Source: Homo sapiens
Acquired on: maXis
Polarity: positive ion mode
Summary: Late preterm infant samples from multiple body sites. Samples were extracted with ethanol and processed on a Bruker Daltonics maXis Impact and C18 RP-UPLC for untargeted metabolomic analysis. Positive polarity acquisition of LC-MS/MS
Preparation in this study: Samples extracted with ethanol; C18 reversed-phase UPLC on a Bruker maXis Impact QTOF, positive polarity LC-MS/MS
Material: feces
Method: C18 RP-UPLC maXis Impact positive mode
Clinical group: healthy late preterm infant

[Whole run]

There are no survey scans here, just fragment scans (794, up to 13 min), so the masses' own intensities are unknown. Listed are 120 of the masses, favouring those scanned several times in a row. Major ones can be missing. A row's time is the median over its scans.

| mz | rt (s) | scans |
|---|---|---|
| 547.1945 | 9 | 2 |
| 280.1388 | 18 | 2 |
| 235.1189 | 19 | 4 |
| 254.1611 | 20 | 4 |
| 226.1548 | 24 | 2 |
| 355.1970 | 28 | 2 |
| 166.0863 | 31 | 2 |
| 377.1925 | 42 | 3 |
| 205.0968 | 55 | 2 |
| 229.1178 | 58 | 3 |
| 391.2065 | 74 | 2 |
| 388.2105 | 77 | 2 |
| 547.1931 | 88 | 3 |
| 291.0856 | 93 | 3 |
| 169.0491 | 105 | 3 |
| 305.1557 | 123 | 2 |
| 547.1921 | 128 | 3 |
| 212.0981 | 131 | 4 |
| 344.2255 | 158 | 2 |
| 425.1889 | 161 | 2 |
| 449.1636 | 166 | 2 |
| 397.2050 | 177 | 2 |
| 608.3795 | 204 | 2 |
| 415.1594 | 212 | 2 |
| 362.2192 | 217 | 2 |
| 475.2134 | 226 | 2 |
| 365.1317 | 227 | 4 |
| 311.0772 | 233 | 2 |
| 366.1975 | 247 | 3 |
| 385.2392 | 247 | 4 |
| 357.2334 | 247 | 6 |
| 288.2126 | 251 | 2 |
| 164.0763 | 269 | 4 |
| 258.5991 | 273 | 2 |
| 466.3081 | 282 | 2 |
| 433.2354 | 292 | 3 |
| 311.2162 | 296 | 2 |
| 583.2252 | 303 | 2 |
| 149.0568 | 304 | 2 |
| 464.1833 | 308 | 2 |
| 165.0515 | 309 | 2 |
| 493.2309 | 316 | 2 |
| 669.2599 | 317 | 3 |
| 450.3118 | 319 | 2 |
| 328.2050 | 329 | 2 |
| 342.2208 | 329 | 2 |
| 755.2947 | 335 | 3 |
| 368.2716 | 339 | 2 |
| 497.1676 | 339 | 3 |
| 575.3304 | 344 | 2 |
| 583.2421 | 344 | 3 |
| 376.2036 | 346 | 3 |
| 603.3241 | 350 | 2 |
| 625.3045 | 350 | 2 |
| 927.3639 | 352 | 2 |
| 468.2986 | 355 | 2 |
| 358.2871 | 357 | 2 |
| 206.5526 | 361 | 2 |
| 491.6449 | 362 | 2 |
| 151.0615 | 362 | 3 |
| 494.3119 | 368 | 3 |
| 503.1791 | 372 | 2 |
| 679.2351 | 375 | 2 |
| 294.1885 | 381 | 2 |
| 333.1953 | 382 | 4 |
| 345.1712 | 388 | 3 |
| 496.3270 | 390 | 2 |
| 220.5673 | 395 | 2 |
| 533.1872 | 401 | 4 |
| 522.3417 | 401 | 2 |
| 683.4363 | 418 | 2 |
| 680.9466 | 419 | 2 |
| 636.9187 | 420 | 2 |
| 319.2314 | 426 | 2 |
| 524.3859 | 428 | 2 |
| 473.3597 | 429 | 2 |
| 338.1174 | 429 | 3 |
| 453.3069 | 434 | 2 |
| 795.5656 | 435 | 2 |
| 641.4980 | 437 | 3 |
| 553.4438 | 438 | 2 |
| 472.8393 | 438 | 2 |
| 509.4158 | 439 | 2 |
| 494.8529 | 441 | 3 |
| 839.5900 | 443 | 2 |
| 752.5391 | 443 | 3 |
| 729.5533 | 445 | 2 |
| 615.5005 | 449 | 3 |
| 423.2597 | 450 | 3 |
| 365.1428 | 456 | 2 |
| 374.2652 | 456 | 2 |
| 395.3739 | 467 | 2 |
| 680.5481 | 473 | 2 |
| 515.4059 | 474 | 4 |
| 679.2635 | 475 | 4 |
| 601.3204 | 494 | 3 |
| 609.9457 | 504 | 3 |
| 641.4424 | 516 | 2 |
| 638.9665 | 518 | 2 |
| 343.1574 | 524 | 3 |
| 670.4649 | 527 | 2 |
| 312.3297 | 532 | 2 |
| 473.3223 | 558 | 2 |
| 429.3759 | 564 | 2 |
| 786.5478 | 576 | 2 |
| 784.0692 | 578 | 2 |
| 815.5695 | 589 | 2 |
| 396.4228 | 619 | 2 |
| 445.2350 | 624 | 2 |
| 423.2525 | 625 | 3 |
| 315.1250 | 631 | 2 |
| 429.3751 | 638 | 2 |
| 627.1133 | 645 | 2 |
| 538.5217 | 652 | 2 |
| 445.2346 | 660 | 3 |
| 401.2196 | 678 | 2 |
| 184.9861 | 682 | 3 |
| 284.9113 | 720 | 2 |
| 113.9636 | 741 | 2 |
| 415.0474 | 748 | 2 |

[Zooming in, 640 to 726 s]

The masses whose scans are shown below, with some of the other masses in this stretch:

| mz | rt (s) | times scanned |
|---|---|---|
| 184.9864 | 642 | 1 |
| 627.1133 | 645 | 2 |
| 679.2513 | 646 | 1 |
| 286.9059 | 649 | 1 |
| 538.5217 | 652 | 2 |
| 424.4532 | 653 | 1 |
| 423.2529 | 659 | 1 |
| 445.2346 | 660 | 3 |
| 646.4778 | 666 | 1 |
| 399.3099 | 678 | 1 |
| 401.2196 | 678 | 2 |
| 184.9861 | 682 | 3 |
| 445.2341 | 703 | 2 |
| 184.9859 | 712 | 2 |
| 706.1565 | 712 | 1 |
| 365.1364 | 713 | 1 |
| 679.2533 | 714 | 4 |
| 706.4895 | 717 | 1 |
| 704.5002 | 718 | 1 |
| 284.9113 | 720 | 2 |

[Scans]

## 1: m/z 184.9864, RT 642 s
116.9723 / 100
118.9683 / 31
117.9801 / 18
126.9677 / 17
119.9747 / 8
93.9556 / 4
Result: Likely inorganic or metal-containing ion.

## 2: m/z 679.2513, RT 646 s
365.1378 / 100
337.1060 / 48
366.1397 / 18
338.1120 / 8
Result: Candidate ion formulas, none certain: C40H39O10+ 0.17.

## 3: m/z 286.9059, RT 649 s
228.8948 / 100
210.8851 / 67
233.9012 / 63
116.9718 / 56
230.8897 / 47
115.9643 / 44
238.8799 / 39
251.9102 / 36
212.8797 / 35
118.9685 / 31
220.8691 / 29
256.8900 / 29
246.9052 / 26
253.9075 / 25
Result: Likely inorganic or metal-containing ion.

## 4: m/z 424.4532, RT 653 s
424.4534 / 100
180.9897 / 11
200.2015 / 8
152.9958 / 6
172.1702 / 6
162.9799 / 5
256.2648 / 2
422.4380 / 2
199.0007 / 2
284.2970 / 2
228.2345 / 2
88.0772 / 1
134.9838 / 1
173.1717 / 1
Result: The ion is C28H58NO+. A better scan would help confirm this.

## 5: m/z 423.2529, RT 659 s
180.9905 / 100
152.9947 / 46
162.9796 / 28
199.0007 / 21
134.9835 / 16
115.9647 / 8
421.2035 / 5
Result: [M+H]+ of C20H39O7P; best candidate, uncertain: dibutyl 2-dibutoxyphosphorylbutanedioate, CCCCOC(=O)CC(C(=O)OCCCC)P(=O)(OCCCC)OCCCC. A better scan would help confirm this.
Assigned peaks:
- 134.9835: C3H4O4P+
- 152.9947: C3H6O5P+
- 162.9796: C4H4O5P+
- 180.9905: C4H6O6P+
Structure candidates for C20H39O7P [M+H]+, most likely first:
- dibutyl 2-dibutoxyphosphorylbutanedioate, CCCCOC(=O)CC(C(=O)OCCCC)P(=O)(OCCCC)OCCCC (0.56)
- none of these (0.44)

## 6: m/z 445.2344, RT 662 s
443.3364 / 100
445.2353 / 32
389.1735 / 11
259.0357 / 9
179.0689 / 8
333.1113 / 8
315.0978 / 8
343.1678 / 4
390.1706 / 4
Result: Comes out with scan 5, and the two masses fit one molecule, C20H39O7P, as [M+H]+ there and [M+Na]+ here. That would make the ion C20H39NaO7P+.

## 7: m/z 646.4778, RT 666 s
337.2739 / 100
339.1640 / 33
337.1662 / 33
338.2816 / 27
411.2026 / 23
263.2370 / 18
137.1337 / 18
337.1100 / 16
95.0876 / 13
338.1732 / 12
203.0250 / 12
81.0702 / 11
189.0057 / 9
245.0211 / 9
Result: Ion formula probably C35H69NO7P+. A better scan would help confirm this.
Assigned peaks:
- 81.0702: C6H9+
- 137.1337: C10H17+
- 263.2370: C18H31O+
- 337.2739: C21H37O3+

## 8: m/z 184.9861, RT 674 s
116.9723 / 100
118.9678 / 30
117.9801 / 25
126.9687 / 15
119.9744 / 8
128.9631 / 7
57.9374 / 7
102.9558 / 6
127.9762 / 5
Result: Likely inorganic or metal-containing ion.

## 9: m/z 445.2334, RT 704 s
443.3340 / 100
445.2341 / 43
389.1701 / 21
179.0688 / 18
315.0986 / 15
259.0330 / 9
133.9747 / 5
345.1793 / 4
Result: Ion formula probably C20H39NaO7P+.

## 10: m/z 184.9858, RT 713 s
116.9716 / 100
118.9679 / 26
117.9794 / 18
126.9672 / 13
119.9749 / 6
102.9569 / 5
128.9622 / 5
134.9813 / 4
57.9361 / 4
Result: Likely inorganic or metal-containing ion.

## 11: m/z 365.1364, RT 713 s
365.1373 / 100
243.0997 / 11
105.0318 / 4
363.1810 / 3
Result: The ion is C20H22NaO5+. A better scan would help confirm this.
Structure candidates for C20H22O5 [M+Na]+, most likely first:
- Di(propylene glycol) dibenzoate, CC(COCC(C)OC(=O)c1ccccc1)OC(=O)c1ccccc1 (0.34)
- 3-(2-benzoyloxypropoxy)propyl benzoate, CC(COCCCOC(=O)c1ccccc1)OC(=O)c1ccccc1 (0.04)
- 2-(2-benzoyloxypropoxy)propyl benzoate, CC(COC(=O)c1ccccc1)OCC(C)OC(=O)c1ccccc1 (0.04)
- none of these (0.58)

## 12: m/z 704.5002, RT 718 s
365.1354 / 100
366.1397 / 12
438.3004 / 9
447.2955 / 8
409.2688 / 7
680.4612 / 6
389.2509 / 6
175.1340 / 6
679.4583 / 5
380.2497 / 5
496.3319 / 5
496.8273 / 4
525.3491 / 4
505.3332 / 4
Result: Candidate ion formulas, none certain: C48H66NO3+ 0.08.

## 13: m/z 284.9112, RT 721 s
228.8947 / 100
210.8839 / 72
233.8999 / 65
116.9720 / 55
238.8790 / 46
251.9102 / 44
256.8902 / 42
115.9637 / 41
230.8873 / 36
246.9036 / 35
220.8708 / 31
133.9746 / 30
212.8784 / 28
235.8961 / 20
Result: Likely inorganic or metal-containing ion.

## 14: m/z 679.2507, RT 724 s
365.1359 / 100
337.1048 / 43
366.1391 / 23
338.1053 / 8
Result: Candidate ion formulas, none certain: C40H39O10+ 0.17.

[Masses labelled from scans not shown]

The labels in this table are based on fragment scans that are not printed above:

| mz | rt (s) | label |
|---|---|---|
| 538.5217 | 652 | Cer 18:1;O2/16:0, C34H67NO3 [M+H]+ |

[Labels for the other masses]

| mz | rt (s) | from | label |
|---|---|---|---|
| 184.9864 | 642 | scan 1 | probably an inorganic or metal-containing ion |
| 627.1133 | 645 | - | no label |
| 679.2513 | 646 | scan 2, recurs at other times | no label (perhaps background, or a peak's tail) |
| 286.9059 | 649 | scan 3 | probably an inorganic or metal-containing ion |
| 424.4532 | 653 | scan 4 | probably C28H58NO+ |
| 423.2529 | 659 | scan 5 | tentatively dibutyl 2-dibutoxyphosphorylbutanedioate, C20H39O7P [M+H]+, usually a lab contaminant |
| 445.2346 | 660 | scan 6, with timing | probably [M+Na]+ of the molecule that gives 423.2529 (tentatively dibutyl 2-dibutoxyphosphorylbutanedioate), usually a lab contaminant |
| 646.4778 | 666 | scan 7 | tentatively C35H69NO7P+ |
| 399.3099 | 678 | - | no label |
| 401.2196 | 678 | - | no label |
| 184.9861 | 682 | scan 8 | probably an inorganic or metal-containing ion |
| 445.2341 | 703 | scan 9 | tentatively C20H39NaO7P+ |
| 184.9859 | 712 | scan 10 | probably an inorganic or metal-containing ion |
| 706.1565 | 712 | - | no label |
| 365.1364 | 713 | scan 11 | probably C20H22NaO5+ |
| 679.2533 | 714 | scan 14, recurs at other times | no label (perhaps background, or a peak's tail) |
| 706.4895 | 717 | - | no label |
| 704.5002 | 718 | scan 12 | no label |
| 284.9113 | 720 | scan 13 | probably an inorganic or metal-containing ion |

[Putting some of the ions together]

- At 659 s, 2 masses probably come from one molecule, tentatively dibutyl 2-dibutoxyphosphorylbutanedioate (C20H39O7P), usually a lab contaminant: 423.2529 [M+H]+ and 445.2346 [M+Na]+.